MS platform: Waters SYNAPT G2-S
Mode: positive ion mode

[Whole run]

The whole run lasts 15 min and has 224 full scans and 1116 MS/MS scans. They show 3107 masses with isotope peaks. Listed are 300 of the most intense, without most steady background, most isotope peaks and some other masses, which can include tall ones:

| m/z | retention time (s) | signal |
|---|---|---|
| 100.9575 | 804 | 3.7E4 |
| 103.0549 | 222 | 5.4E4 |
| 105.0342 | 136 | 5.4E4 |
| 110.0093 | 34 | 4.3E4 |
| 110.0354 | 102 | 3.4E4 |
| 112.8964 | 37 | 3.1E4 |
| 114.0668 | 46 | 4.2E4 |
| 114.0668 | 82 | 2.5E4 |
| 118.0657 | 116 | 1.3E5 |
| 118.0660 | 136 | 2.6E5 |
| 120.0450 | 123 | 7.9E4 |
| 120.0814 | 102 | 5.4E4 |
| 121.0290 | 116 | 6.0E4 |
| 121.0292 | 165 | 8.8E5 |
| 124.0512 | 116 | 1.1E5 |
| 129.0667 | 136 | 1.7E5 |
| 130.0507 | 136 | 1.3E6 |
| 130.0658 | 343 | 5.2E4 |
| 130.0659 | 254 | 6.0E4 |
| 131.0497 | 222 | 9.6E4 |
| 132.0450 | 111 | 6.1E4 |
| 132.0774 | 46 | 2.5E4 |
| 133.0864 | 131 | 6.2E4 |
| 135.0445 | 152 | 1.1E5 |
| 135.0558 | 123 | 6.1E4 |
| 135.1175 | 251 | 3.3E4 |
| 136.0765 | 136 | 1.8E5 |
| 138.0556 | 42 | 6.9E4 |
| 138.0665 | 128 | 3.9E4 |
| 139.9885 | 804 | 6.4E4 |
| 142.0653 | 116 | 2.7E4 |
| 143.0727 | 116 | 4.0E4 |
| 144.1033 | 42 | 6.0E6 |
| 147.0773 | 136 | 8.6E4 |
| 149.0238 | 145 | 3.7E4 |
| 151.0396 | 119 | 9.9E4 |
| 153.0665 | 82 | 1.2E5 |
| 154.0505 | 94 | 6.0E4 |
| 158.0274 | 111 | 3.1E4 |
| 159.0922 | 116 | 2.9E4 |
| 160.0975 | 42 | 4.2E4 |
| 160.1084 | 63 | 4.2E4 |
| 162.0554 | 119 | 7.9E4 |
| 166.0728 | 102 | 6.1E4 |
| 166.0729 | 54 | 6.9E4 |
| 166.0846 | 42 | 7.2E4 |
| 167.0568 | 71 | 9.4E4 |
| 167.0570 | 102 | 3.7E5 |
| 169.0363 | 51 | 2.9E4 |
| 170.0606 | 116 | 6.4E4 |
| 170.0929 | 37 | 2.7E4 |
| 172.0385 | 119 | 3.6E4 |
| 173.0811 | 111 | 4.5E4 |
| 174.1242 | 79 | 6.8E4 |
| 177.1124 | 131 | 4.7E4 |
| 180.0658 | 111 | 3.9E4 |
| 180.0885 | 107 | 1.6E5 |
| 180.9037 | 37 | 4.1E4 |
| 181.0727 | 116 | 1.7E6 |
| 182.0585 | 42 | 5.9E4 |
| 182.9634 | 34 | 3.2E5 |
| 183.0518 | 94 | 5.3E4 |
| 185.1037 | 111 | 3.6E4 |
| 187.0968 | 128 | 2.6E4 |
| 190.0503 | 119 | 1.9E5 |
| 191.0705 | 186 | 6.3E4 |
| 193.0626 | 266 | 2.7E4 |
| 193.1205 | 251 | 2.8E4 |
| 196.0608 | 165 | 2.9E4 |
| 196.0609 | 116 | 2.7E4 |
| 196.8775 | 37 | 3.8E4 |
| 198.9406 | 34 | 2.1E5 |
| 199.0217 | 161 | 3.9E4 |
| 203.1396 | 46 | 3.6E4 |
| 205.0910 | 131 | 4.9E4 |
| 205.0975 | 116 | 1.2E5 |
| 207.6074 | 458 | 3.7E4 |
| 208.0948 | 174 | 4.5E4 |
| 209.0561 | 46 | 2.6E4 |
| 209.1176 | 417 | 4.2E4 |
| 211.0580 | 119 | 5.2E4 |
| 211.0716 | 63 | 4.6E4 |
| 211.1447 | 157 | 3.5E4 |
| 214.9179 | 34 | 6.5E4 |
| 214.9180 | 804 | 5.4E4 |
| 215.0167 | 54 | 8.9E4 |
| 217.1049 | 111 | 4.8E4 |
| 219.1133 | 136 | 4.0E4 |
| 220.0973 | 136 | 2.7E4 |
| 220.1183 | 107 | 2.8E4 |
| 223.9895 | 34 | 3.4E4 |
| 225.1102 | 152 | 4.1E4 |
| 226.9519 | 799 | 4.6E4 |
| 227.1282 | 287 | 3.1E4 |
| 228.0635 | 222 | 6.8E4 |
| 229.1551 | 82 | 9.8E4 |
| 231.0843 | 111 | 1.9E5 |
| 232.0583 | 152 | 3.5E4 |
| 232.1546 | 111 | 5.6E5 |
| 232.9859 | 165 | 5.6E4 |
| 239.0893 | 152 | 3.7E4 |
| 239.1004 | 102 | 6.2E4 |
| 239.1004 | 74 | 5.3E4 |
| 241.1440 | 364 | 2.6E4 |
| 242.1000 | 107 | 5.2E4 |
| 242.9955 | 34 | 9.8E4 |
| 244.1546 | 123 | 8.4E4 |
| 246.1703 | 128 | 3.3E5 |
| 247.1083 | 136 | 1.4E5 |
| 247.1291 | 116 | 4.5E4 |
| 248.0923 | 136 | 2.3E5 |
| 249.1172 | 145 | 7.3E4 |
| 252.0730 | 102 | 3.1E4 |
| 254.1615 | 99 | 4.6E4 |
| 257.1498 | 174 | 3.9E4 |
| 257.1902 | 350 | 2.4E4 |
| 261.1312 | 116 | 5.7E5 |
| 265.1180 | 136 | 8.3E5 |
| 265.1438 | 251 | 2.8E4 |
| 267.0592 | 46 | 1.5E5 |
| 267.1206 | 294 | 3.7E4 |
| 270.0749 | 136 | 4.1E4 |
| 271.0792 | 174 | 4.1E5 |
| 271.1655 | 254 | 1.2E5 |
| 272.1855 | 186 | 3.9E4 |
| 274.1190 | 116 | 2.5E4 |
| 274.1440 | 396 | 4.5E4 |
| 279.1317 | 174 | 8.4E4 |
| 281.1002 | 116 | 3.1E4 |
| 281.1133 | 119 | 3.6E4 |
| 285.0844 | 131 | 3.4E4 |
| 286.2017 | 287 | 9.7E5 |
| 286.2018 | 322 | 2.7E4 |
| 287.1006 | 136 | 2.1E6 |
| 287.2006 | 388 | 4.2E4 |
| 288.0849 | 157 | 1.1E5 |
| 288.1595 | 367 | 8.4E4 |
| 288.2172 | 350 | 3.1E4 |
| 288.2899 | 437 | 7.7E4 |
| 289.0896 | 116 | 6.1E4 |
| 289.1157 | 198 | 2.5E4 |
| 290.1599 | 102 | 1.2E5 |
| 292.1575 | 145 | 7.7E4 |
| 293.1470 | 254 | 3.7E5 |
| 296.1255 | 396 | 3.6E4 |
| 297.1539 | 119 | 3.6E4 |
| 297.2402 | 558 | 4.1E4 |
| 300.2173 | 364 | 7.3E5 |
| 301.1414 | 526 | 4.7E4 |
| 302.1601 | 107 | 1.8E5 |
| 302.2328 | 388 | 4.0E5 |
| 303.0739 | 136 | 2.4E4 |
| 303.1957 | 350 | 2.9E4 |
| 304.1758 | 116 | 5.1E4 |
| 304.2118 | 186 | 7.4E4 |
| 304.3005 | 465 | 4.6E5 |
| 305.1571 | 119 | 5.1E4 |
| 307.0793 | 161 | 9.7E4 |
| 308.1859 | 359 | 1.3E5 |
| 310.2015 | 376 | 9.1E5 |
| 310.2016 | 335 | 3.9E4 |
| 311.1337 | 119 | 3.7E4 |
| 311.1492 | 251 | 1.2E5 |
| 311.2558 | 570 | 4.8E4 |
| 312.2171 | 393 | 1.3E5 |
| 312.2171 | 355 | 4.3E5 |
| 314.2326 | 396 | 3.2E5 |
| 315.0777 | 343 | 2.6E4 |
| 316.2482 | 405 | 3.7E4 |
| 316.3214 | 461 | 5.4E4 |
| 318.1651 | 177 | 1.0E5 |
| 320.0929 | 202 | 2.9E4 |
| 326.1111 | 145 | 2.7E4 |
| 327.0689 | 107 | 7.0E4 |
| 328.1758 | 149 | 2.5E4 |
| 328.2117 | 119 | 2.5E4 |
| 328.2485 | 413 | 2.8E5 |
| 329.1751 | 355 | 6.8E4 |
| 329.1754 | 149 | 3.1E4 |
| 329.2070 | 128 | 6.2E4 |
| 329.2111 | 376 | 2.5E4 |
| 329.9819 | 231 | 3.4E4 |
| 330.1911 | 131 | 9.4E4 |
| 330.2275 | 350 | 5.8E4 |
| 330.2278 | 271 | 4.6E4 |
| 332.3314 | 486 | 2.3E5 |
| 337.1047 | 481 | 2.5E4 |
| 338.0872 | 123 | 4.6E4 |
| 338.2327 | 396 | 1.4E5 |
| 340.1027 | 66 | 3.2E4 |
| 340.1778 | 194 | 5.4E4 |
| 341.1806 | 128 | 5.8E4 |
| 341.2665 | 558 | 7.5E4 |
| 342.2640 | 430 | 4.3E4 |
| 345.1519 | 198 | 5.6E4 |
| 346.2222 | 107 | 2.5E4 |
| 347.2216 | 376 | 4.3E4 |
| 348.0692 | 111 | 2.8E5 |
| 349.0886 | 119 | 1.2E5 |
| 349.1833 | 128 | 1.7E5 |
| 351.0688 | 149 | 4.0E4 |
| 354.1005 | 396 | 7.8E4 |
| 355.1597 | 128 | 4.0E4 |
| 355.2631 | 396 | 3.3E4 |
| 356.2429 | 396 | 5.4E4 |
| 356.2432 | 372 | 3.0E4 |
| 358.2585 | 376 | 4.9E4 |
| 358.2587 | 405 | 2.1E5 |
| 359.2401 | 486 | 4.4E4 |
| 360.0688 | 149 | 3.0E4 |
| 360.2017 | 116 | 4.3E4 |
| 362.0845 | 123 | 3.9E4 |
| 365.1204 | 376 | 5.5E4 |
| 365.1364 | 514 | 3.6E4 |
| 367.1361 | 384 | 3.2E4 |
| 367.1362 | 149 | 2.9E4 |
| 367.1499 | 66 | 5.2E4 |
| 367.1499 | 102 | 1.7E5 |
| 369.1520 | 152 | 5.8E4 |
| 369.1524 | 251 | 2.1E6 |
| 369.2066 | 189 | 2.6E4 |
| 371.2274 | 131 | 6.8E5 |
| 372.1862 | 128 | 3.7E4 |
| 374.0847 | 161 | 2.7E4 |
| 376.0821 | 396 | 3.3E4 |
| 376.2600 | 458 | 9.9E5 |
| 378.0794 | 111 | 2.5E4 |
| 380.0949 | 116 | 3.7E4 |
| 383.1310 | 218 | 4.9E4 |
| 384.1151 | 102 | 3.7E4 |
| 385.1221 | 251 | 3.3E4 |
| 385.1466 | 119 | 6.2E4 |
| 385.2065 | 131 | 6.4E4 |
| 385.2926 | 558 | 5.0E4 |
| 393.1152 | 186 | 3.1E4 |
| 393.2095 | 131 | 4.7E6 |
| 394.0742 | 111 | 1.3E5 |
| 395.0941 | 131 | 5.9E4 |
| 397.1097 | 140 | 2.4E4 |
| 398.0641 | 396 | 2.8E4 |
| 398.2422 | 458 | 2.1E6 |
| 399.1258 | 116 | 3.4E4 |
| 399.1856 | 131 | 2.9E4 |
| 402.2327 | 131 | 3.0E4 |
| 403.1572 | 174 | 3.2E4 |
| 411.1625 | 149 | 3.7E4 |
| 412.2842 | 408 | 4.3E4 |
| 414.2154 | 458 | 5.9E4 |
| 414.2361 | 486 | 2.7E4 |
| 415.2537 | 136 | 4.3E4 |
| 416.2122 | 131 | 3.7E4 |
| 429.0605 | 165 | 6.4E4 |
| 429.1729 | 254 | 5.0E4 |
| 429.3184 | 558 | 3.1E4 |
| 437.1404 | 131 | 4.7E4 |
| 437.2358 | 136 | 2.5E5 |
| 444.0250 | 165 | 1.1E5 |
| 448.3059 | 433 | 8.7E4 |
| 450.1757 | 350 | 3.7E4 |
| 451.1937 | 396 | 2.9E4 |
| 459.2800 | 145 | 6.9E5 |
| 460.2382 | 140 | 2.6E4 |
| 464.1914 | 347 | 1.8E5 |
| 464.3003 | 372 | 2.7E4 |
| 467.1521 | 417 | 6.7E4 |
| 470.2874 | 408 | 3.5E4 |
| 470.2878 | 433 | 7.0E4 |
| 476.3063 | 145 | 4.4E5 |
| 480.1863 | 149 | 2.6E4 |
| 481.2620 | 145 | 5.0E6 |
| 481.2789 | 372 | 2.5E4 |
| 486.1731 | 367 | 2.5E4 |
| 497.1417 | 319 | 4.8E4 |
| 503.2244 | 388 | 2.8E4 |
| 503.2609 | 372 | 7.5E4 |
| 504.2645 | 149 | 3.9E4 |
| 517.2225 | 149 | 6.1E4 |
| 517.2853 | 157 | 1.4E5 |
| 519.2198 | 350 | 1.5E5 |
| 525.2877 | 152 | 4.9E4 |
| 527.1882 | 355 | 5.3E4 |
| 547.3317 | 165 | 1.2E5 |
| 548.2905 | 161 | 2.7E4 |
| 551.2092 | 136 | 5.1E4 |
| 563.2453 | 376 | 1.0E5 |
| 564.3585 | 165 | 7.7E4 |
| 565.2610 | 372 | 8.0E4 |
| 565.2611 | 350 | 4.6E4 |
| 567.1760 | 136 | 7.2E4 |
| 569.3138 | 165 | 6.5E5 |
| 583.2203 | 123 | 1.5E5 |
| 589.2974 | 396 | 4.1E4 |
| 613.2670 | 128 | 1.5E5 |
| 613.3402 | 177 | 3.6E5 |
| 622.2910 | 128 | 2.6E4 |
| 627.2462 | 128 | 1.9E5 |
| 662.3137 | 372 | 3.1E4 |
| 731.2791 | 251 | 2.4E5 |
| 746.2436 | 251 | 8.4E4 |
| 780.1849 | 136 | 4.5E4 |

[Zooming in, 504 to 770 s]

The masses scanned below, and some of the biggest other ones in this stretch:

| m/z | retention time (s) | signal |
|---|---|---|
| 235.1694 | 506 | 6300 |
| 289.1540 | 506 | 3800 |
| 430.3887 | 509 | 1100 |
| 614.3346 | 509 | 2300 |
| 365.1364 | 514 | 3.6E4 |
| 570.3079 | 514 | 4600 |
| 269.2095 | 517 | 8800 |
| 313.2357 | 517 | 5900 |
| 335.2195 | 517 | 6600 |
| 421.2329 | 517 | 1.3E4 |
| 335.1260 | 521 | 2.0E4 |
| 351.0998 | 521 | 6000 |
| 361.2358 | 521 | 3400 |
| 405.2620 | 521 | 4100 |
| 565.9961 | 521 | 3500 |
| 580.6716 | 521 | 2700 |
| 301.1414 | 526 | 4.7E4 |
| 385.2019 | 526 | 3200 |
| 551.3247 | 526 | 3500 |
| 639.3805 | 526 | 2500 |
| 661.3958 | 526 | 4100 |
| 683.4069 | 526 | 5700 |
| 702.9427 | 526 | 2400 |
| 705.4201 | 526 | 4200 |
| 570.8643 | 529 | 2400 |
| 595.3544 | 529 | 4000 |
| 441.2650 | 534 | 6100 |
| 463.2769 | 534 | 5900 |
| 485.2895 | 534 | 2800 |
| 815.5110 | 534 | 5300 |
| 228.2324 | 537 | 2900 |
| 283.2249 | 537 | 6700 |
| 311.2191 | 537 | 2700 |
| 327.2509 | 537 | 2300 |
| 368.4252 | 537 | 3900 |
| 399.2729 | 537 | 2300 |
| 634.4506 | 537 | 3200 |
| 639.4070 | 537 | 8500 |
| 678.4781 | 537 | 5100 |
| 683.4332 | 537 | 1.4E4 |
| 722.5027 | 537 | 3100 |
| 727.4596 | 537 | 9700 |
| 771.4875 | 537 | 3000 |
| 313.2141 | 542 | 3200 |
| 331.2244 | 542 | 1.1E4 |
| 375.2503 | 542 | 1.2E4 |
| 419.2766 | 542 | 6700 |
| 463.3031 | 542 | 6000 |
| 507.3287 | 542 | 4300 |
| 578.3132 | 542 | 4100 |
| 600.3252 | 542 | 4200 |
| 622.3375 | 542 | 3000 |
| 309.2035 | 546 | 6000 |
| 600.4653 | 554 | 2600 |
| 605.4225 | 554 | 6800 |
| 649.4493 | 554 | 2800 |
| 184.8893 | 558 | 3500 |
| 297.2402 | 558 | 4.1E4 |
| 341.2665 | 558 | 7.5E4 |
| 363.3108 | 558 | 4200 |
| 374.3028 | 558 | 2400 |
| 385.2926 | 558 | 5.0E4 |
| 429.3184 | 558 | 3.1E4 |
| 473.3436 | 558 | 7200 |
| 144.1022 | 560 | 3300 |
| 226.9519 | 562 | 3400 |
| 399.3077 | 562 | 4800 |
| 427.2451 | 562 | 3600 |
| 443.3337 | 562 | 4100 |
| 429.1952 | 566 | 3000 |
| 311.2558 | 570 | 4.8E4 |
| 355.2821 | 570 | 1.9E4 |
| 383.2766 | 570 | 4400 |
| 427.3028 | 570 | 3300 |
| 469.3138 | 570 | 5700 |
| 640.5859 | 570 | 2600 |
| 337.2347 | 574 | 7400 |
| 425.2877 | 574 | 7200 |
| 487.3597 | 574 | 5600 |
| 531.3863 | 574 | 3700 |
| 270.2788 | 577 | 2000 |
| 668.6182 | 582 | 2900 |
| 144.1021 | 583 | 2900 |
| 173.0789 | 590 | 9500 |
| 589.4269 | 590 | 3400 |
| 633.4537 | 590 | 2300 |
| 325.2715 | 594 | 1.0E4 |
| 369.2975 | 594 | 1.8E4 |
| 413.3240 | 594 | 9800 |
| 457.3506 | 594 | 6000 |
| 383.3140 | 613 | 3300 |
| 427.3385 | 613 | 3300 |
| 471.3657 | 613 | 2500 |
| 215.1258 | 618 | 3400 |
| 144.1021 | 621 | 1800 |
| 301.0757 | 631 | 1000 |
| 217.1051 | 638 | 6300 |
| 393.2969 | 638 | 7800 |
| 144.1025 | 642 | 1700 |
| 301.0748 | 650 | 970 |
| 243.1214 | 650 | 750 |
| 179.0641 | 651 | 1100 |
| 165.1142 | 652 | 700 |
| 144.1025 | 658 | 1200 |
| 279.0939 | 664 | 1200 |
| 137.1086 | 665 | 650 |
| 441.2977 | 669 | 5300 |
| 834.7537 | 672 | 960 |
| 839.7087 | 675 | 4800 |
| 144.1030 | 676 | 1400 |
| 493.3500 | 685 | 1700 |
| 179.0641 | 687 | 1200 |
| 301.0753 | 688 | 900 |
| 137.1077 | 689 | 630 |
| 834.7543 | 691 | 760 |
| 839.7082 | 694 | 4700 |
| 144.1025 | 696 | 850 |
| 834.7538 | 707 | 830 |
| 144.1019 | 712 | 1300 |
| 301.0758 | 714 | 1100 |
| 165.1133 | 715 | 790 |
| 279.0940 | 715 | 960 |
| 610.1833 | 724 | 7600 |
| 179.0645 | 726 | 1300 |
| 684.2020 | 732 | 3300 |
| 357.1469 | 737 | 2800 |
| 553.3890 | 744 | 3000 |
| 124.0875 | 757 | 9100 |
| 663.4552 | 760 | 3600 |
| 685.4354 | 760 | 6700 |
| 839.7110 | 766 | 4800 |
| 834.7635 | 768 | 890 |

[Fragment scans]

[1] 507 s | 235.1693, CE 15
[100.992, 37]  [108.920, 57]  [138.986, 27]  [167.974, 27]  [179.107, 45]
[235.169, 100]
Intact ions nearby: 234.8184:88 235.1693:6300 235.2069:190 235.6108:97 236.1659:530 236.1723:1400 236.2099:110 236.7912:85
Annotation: Ion formula probably C15H23O2+. Much of the strong signal is not assigned to this ion.

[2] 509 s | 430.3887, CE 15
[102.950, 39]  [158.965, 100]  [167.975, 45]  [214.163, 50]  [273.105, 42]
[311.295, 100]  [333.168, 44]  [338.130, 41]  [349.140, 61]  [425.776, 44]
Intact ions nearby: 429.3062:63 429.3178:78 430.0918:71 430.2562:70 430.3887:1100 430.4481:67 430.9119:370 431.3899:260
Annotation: Composition C25H52NO4+; not identified further. This scan alone may not settle the call. Much of the strong signal is not assigned to this ion. The spectrum may be mixed.

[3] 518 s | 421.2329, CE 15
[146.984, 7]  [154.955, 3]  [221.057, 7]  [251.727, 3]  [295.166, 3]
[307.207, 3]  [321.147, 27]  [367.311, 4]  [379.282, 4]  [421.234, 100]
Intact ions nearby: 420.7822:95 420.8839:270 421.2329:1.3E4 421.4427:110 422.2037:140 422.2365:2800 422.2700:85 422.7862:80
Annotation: Tentatively Tri(butoxyethyl)phosphate, CCCCOCCOP(=O)(OCCOCCCC)OCCOCCCC (C18H39O7P, [M+Na]+). Likely class: Organic phosphoric acids and derivatives.
Assigned peaks: 146.984 = C4H4O4P+ | 295.166 = C13H28O5P+ | 321.147 = C12H27NaO6P+ | 421.234 = C18H39NaO7P+ precursor
Candidates for C18H39O7P [M+Na]+, with the chance of each: Tri(butoxyethyl)phosphate, CCCCOCCOP(=O)(OCCOCCCC)OCCOCCCC (70%) | tris(5-methoxypentyl) phosphate, COCCCCCOP(=O)(OCCCCCOC)OCCCCCOC (3%) | none of these (27%)

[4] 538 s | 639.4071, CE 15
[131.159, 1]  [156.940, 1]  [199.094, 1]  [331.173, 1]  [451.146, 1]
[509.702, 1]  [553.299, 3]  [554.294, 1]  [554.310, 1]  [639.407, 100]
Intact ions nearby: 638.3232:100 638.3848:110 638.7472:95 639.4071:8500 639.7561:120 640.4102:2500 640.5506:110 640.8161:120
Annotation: Ion formula probably C35H59O10+. This scan alone may not settle the call.

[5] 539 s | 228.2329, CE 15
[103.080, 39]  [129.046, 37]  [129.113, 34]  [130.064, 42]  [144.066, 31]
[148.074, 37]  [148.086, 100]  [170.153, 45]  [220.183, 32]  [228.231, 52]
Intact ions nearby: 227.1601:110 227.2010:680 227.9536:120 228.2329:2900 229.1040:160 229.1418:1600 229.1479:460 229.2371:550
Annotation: No confident match or formula.

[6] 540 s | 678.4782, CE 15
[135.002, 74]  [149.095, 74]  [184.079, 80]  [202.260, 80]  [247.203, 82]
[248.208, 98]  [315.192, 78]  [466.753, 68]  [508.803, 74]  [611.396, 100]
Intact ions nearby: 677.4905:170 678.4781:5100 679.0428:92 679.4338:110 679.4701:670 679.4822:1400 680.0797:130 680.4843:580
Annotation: Composition C35H68NO11+; not identified further. This scan alone may not settle the call. Much of the strong signal is not assigned to this ion.

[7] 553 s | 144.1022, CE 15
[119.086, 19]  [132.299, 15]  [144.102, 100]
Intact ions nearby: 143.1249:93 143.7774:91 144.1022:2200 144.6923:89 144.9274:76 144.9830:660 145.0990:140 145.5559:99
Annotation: Ion formula probably C7H14NO2+. This scan alone may not settle the call. The spectrum may be mixed.

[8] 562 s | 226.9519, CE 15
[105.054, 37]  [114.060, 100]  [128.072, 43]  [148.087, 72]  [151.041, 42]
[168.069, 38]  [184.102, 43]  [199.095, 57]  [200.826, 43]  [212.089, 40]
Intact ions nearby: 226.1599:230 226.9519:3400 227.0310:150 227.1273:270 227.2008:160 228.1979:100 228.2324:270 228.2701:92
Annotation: Unknown.

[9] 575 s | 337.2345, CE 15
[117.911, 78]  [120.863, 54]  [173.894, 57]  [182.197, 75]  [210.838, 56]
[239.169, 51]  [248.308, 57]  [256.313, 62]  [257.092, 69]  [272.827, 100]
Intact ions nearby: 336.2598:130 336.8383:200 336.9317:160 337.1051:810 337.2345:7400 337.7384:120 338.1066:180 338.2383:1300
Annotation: Ion formula probably C18H34NaO4+. Another ion of the same compound would help confirm this. Much of the strong signal is not assigned to this ion.

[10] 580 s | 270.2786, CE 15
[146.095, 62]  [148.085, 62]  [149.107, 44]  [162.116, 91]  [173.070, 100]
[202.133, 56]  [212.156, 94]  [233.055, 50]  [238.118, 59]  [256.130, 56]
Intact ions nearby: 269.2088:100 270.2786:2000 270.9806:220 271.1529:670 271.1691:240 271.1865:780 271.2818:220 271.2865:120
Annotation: Composition C17H36NO+; not identified further. This scan alone may not settle the call. Much of the strong signal is not assigned to this ion.

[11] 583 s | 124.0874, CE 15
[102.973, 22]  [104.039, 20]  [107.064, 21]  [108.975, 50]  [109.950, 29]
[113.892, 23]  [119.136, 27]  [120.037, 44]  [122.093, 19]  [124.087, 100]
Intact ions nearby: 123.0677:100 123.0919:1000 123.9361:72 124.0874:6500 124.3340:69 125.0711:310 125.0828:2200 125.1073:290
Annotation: Ion formula probably C6H10N3+. This scan alone may not settle the call. Much of the strong signal is not assigned to this ion.

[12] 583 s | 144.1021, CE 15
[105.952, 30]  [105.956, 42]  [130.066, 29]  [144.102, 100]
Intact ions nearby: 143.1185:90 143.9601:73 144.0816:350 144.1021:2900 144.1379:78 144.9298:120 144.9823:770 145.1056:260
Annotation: Composition C7H14NO2+; not identified further.

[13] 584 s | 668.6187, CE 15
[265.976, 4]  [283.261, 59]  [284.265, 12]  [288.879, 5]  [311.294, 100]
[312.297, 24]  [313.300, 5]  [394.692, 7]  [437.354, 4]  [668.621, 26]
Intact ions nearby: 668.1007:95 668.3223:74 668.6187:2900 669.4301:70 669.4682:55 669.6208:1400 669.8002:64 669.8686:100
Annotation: Ion formula probably C41H82NO5+.
Assigned peaks: 283.261 = C18H35O2+ | 311.294 = C20H39O2+ | 668.621 = C41H82NO5+ precursor

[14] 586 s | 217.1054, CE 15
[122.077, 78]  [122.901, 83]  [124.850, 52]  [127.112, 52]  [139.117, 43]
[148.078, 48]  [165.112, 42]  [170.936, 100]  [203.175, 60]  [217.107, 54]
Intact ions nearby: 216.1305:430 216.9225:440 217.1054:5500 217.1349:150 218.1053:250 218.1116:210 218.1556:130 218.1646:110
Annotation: No confident match or formula.

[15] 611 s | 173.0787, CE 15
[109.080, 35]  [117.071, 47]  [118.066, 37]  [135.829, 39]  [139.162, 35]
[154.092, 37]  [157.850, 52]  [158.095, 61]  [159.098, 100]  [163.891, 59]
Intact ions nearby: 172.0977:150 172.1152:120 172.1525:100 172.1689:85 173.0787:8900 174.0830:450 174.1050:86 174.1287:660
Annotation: No confident match or formula.

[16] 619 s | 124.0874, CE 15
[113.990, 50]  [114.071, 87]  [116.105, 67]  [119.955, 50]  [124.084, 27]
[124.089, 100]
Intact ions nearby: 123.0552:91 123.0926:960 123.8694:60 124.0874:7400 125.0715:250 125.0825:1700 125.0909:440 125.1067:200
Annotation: Composition C6H10N3+; not identified further. This scan alone may not settle the call. Much of the strong signal is not assigned to this ion.

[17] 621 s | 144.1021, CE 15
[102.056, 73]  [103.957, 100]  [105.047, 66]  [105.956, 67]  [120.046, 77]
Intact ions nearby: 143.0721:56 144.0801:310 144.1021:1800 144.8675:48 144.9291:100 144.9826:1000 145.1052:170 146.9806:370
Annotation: Ion formula probably C7H14NO2+. Much of the strong signal is not assigned to this ion.

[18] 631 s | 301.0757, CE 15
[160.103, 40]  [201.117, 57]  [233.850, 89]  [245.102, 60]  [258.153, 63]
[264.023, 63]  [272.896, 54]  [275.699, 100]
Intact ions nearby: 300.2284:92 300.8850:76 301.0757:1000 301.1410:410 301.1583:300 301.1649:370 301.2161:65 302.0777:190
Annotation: Composition C18H15NaOP+; not identified further. Another ion of the same compound would help confirm this. Much of the strong signal is not assigned to this ion. The spectrum may be mixed.

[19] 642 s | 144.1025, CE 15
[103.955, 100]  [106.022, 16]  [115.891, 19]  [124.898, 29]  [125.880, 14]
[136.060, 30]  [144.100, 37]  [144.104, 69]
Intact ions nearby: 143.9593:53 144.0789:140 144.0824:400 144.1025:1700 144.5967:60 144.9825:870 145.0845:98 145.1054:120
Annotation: Ion formula probably C7H14NO2+. This scan alone may not settle the call. Much of the strong signal is not assigned to this ion.

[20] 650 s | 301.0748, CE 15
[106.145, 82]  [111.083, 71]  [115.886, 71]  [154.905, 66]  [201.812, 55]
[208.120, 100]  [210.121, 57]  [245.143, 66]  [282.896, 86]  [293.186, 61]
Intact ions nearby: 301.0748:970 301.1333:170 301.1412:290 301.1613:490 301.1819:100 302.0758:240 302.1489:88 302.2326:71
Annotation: Composition C18H15NaOP+; not identified further. Another ion of the same compound would help confirm this. Much of the strong signal is not assigned to this ion. The spectrum may be mixed.

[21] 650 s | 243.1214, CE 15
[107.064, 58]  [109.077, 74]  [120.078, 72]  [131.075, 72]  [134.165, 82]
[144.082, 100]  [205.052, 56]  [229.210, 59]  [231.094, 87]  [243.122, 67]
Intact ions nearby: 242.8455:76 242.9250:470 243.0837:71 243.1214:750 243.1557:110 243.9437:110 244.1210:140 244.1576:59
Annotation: [M+Na]+ of C11H16N4O; a weak lead is Lidamidine, CNC(=N)NC(=O)Nc1c(C)cccc1C or something close to it. Much of the strong signal is not assigned to this ion. The spectrum may be mixed.

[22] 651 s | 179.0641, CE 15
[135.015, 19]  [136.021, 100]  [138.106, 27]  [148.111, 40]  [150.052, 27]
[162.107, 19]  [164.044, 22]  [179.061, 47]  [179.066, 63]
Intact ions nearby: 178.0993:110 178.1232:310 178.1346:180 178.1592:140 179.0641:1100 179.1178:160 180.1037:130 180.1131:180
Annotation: Ion formula probably C9H11N2S+. This spectrum alone may not be enough to confirm it. The spectrum may be mixed.

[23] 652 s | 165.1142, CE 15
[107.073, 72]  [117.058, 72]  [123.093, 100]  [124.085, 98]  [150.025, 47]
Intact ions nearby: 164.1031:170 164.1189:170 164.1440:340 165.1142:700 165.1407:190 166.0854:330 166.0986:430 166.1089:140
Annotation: Ion formula probably C8H13N4+. This scan alone may not settle the call. Much of the strong signal is not assigned to this ion. The spectrum may be mixed.

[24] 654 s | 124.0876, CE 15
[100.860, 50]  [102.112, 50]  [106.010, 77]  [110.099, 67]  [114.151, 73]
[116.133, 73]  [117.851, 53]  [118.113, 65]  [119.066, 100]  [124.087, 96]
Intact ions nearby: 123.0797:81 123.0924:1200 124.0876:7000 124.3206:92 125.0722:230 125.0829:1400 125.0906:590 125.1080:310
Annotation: Composition C6H10N3+; not identified further. This scan alone may not settle the call. Much of the strong signal is not assigned to this ion.

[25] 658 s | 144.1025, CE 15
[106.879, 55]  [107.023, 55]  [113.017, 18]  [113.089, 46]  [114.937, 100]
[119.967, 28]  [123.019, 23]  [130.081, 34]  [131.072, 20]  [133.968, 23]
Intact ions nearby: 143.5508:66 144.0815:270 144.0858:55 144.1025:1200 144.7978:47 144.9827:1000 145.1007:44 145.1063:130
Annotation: Ion formula probably C7H14NO2+. Much of the strong signal is not assigned to this ion.

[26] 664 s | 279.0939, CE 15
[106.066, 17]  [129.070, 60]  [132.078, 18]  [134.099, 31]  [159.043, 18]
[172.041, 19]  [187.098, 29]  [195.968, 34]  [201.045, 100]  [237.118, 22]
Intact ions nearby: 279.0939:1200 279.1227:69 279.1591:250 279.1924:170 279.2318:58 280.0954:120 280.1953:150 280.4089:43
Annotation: Tentatively Triphenylphosphine oxide, O=P(c1ccccc1)(c1ccccc1)c1ccccc1 (C18H15OP, [M+H]+). Much of the strong signal is not assigned to this ion.

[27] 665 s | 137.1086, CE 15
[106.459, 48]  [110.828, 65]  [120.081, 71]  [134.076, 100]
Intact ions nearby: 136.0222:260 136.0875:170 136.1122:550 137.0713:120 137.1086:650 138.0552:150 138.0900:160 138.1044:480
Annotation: Ion formula probably C8H13N2+. This scan alone may not settle the call. Much of the strong signal is not assigned to this ion. The spectrum may be mixed.

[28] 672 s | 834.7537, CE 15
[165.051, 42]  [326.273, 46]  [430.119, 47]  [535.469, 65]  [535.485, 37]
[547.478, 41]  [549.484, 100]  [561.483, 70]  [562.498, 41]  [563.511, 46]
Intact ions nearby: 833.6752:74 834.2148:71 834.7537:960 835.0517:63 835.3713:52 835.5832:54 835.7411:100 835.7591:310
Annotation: Composition C52H100NO6+; not identified further.

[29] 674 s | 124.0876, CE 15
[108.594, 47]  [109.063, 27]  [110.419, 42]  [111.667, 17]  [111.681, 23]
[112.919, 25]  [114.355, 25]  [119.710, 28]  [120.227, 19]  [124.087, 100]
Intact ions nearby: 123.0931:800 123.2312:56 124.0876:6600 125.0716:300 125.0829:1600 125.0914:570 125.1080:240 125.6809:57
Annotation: Composition C6H10N3+; not identified further. This scan alone may not settle the call. Much of the strong signal is not assigned to this ion.

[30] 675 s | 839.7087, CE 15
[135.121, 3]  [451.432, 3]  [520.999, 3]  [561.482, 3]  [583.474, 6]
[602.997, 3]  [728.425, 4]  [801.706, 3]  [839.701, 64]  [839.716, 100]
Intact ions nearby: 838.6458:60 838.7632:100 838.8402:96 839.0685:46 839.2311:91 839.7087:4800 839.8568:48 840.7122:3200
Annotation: Composition C52H96NaO6+; not identified further. Another ion of the same compound would help confirm this.

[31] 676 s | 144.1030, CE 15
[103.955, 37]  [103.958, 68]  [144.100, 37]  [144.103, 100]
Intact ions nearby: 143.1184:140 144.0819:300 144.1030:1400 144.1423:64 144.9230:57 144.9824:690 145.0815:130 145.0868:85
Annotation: Composition C7H14NO2+; not identified further. This scan alone may not settle the call.

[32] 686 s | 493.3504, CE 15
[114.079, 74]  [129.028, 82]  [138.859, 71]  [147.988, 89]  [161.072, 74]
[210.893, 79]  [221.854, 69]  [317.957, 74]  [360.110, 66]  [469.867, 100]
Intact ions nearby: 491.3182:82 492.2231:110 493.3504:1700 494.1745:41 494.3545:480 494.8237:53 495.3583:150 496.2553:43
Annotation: Ion formula probably C27H50NaO6+. This scan alone may not settle the call. Much of the strong signal is not assigned to this ion.

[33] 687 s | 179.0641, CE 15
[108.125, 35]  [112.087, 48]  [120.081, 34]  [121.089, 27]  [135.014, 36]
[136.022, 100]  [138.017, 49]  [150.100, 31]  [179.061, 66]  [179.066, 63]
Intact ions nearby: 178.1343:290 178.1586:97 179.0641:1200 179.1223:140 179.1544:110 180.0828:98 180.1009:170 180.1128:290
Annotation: C9H11N2S+; most likely C9H10N2S as [M+H]+. No structure assigned. This scan alone may not settle the call.
Assigned peaks: 120.081 = C8H10N+ (loss of CHNS) | 136.022 = C7H6NS+ (loss of C2H5N) | 179.066 = C9H11N2S+ precursor
Candidates, with the chance of each: N,N-dimethyl-1,3-benzothiazol-2-amine, CN(C)c1nc2ccccc2s1 as [M+H]+ (17%) | N,N-dimethyl-1,3-benzothiazol-1-ium-1-amine, CN(C)[s+]1cnc2ccccc21 as [M]+ (5%) | none of these (78%)

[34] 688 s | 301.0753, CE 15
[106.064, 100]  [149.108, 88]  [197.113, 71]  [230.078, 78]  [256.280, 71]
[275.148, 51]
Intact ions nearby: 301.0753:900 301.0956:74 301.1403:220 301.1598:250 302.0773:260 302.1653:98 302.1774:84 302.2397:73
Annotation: Composition C18H15NaOP+; not identified further. Another ion of the same compound would help confirm this. Much of the strong signal is not assigned to this ion. The spectrum may be mixed.

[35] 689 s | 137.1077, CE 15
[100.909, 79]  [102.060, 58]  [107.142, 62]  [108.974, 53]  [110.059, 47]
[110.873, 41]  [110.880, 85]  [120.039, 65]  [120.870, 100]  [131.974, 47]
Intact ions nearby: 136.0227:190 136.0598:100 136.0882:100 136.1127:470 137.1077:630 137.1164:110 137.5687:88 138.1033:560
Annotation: Ion formula probably C8H13N2+. This scan alone may not settle the call. Much of the strong signal is not assigned to this ion. The spectrum may be mixed.

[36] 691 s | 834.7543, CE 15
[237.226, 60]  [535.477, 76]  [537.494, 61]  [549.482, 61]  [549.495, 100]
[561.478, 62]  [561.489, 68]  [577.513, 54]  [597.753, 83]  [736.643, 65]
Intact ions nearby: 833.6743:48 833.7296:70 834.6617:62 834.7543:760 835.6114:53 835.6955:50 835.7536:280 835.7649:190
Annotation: Ion formula probably C52H100NO6+.

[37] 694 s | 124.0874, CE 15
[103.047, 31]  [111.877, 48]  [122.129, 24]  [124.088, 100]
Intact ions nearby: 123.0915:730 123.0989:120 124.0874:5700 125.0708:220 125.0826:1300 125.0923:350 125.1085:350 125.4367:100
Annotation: Ion formula probably C6H10N3+. This scan alone may not settle the call. Much of the strong signal is not assigned to this ion.

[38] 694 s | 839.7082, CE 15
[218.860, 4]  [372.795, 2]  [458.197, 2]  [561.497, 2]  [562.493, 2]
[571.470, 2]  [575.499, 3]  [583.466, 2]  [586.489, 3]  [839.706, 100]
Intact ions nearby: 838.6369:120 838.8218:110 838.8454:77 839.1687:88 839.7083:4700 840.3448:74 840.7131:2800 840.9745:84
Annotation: Ion formula probably C52H96NaO6+. Another ion of the same compound would help confirm this.

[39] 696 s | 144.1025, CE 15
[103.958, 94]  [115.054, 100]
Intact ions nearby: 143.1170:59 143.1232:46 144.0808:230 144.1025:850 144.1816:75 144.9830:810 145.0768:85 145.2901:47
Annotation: Ion formula probably C7H14NO2+. This scan alone may not settle the call. Much of the strong signal is not assigned to this ion.

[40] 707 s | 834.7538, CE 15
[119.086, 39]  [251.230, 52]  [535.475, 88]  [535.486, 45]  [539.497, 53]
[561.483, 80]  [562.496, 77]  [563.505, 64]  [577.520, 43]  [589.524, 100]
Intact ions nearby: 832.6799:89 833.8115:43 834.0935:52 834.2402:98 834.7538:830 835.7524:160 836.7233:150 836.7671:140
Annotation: Composition C52H100NO6+; not identified further.

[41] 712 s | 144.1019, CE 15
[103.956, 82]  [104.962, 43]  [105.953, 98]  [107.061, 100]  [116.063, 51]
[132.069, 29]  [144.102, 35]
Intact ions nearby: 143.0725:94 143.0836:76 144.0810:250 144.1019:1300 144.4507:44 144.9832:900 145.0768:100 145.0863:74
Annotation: Ion formula probably C7H14NO2+. Much of the strong signal is not assigned to this ion.

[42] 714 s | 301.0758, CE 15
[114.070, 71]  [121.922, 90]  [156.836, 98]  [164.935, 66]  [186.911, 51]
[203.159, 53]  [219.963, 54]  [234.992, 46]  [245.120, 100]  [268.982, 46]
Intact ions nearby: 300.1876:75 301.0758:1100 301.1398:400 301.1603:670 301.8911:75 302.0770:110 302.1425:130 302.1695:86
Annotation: Ion formula probably C18H15NaOP+. Another ion of the same compound would help confirm this. Much of the strong signal is not assigned to this ion. The spectrum may be mixed.

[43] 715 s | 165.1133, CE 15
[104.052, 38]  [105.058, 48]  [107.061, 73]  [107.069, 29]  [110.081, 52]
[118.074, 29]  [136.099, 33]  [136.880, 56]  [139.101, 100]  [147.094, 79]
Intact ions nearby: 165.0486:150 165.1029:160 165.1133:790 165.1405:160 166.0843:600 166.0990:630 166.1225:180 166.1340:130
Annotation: Ion formula probably C8H13N4+. This scan alone may not settle the call. Much of the strong signal is not assigned to this ion. The spectrum may be mixed.

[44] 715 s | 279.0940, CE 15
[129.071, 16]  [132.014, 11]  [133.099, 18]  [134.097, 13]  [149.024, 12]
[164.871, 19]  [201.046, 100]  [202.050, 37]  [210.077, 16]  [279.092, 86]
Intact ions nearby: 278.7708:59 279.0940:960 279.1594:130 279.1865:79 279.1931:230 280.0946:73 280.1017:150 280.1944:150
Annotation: [M+H]+ of C18H15OP, probably Triphenylphosphine oxide, O=P(c1ccccc1)(c1ccccc1)c1ccccc1.

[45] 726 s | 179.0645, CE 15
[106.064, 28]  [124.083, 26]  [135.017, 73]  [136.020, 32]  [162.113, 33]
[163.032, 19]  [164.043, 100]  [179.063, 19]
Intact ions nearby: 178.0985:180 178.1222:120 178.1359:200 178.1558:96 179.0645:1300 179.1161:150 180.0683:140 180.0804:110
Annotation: Ion formula probably C9H11N2S+. This spectrum alone may not be enough to confirm it. Much of the strong signal is not assigned to this ion.

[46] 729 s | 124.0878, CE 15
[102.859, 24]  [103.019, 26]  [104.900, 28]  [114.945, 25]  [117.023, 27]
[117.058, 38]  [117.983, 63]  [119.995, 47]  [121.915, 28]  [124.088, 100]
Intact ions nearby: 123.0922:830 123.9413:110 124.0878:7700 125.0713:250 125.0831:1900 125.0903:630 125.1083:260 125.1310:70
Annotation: Composition C6H10N3+; not identified further. This scan alone may not settle the call. Much of the strong signal is not assigned to this ion.

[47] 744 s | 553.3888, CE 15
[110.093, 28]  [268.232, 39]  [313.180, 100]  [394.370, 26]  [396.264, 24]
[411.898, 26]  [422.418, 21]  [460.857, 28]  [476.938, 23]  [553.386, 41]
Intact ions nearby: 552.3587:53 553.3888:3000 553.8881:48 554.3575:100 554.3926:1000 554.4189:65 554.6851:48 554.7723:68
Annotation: Ion formula probably C30H58NaO5S+. This scan alone may not settle the call. Much of the strong signal is not assigned to this ion.

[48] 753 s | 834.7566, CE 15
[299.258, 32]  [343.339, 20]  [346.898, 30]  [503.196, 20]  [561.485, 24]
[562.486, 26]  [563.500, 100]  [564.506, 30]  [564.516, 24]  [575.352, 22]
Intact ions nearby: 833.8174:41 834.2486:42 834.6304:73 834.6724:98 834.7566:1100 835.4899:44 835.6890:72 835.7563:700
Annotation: Ion formula probably C52H100NO6+.

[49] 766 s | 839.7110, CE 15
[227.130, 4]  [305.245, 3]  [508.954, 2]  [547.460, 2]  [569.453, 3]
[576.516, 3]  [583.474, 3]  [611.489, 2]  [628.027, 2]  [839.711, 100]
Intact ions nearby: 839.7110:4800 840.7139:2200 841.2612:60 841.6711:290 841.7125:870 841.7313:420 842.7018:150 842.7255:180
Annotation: Ion formula probably C52H96NaO6+. Another ion of the same compound would help confirm this.

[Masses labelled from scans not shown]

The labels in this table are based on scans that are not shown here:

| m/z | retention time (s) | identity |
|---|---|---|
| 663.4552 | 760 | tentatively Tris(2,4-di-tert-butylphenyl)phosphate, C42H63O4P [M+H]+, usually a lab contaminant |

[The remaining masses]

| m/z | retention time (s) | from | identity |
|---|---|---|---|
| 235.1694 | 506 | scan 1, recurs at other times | tentatively C15H23O2+ (the spectrum may be mixed) (perhaps background, or a peak's tail) |
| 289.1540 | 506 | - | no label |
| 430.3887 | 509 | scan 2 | probably C25H52NO4+ (the spectrum may be mixed) |
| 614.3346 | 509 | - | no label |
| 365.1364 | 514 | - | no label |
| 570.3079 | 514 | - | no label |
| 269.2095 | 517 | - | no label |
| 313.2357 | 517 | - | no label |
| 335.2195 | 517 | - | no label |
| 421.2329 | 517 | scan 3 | tentatively Tri(butoxyethyl)phosphate, C18H39O7P [M+Na]+, usually a lab contaminant |
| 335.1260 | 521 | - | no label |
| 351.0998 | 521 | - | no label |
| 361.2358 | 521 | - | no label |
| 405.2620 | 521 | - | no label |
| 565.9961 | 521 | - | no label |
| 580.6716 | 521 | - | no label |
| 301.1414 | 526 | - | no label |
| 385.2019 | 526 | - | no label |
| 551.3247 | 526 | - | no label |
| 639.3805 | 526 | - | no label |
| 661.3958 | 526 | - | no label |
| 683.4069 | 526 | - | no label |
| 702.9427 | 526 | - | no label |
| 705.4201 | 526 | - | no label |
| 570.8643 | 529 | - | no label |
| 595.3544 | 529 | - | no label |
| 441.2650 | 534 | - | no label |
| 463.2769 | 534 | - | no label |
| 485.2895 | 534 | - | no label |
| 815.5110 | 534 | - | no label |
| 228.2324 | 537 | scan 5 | no label |
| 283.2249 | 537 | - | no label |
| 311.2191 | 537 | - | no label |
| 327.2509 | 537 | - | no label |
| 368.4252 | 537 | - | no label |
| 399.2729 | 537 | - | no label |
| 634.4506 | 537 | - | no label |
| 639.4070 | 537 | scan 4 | tentatively C35H59O10+ |
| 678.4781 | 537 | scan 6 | probably C35H68NO11+ (the spectrum may be mixed) |
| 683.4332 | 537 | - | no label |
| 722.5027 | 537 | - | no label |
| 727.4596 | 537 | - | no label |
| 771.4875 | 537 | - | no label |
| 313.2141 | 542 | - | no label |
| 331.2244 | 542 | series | probably a PEG-type polymer or detergent, in a series with steps of C2H4O |
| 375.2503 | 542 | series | probably a PEG-type polymer or detergent, in a series with steps of C2H4O |
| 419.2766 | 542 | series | probably a PEG-type polymer or detergent, in a series with steps of C2H4O |
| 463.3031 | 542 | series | probably a PEG-type polymer or detergent, in a series with steps of C2H4O |
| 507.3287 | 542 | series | probably a PEG-type polymer or detergent, in a series with steps of C2H4O |
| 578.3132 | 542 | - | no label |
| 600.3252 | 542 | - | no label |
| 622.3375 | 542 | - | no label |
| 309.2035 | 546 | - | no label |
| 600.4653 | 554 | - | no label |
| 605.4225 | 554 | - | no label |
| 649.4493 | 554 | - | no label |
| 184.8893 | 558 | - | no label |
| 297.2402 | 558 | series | probably a PEG-type polymer or detergent, in a series with steps of C2H4O |
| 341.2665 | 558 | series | probably a PEG-type polymer or detergent, in a series with steps of C2H4O |
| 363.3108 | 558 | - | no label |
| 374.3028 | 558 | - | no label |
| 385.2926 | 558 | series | probably a PEG-type polymer or detergent, in a series with steps of C2H4O |
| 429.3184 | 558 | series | probably a PEG-type polymer or detergent, in a series with steps of C2H4O |
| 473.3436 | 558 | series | probably a PEG-type polymer or detergent, in a series with steps of C2H4O |
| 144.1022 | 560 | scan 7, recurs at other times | tentatively C7H14NO2+ (the spectrum may be mixed) (perhaps background, or a peak's tail) |
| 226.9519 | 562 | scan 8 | no label |
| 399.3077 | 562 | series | probably a PEG-type polymer or detergent, in a series with steps of C2H4O |
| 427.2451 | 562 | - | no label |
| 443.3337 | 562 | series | probably a PEG-type polymer or detergent, in a series with steps of C2H4O |
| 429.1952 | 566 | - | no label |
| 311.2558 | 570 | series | probably a PEG-type polymer or detergent, in a series with steps of C2H4O |
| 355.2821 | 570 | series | probably a PEG-type polymer or detergent, in a series with steps of C2H4O |
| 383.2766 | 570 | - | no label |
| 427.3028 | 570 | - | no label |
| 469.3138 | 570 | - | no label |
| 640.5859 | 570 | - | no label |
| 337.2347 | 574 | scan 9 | tentatively C18H34NaO4+ (the spectrum may be mixed) |
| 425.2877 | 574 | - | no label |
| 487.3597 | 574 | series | probably a PEG-type polymer or detergent, in a series with steps of C2H4O |
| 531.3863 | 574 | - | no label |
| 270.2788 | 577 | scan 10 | probably C17H36NO+ (the spectrum may be mixed) |
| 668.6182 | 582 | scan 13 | tentatively C41H82NO5+ |
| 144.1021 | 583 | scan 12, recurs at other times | probably C7H14NO2+ (perhaps background, or a peak's tail) |
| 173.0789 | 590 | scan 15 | no label |
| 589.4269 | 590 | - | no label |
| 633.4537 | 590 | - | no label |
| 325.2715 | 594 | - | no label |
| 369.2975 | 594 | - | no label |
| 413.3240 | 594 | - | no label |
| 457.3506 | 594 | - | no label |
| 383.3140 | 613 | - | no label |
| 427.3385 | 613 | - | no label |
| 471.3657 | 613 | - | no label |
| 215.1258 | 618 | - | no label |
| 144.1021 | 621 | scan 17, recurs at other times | tentatively C7H14NO2+ (the spectrum may be mixed) (perhaps background, or a peak's tail) |
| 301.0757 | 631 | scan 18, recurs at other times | probably C18H15NaOP+ (the spectrum may be mixed) (perhaps background, or a peak's tail) |
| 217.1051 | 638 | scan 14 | no label |
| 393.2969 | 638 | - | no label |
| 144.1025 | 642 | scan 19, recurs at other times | tentatively C7H14NO2+ (the spectrum may be mixed) (perhaps background, or a peak's tail) |
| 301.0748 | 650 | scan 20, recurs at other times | probably C18H15NaOP+ (the spectrum may be mixed) (perhaps background, or a peak's tail) |
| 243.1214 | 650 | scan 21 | tentatively Lidamidine or an isomer, C11H16N4O [M+Na]+ (the spectrum may be mixed) |
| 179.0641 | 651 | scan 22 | tentatively C9H11N2S+ (the spectrum may be mixed) |
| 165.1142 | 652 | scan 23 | tentatively C8H13N4+ (the spectrum may be mixed) |
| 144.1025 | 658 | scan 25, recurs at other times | tentatively C7H14NO2+ (the spectrum may be mixed) (perhaps background, or a peak's tail) |
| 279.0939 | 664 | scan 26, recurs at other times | tentatively Triphenylphosphine oxide, C18H15OP [M+H]+ (the spectrum may be mixed), usually a lab contaminant (perhaps background, or a peak's tail) |
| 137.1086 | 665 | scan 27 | tentatively C8H13N2+ (the spectrum may be mixed) |
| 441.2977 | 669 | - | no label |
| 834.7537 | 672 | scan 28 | probably C52H100NO6+ |
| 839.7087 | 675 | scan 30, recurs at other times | probably C52H96NaO6+ (perhaps background, or a peak's tail) |
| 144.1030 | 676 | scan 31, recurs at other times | probably C7H14NO2+ (perhaps background, or a peak's tail) |
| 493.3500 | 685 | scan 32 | tentatively C27H50NaO6+ (the spectrum may be mixed) |
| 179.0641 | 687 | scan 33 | probably C9H10N2S [M+H]+ |
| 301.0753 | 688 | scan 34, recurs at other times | probably C18H15NaOP+ (the spectrum may be mixed) (perhaps background, or a peak's tail) |
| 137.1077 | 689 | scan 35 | tentatively C8H13N2+ (the spectrum may be mixed) |
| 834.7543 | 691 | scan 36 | tentatively C52H100NO6+ |
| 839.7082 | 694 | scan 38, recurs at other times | tentatively C52H96NaO6+ (perhaps background, or a peak's tail) |
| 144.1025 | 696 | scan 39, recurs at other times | tentatively C7H14NO2+ (the spectrum may be mixed) (perhaps background, or a peak's tail) |
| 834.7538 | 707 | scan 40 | probably C52H100NO6+ |
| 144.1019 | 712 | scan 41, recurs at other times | tentatively C7H14NO2+ (the spectrum may be mixed) (perhaps background, or a peak's tail) |
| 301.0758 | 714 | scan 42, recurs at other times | tentatively C18H15NaOP+ (the spectrum may be mixed) (perhaps background, or a peak's tail) |
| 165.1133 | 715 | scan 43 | tentatively C8H13N4+ (the spectrum may be mixed) |
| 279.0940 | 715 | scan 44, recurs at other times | likely Triphenylphosphine oxide, C18H15OP [M+H]+, usually a lab contaminant (perhaps background, or a peak's tail) |
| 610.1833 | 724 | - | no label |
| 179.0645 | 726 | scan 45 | tentatively C9H11N2S+ (the spectrum may be mixed) |
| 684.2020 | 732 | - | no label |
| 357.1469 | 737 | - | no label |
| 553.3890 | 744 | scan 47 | tentatively C30H58NaO5S+ (the spectrum may be mixed) |
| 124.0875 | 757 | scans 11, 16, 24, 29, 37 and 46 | tentatively C6H10N3+ (the spectrum may be mixed) |
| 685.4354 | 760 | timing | probably [M+Na]+ of the molecule that gives 663.4552 (tentatively Tris(2,4-di-tert-butylphenyl)phosphate), usually a lab contaminant |
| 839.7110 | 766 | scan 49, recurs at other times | tentatively C52H96NaO6+ (perhaps background, or a peak's tail) |
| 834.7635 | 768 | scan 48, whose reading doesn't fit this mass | no label |

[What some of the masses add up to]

- At 760 s, 2 masses probably come from one molecule, tentatively Tris(2,4-di-tert-butylphenyl)phosphate (C42H63O4P), usually a lab contaminant: 663.4552 [M+H]+ and 685.4354 [M+Na]+.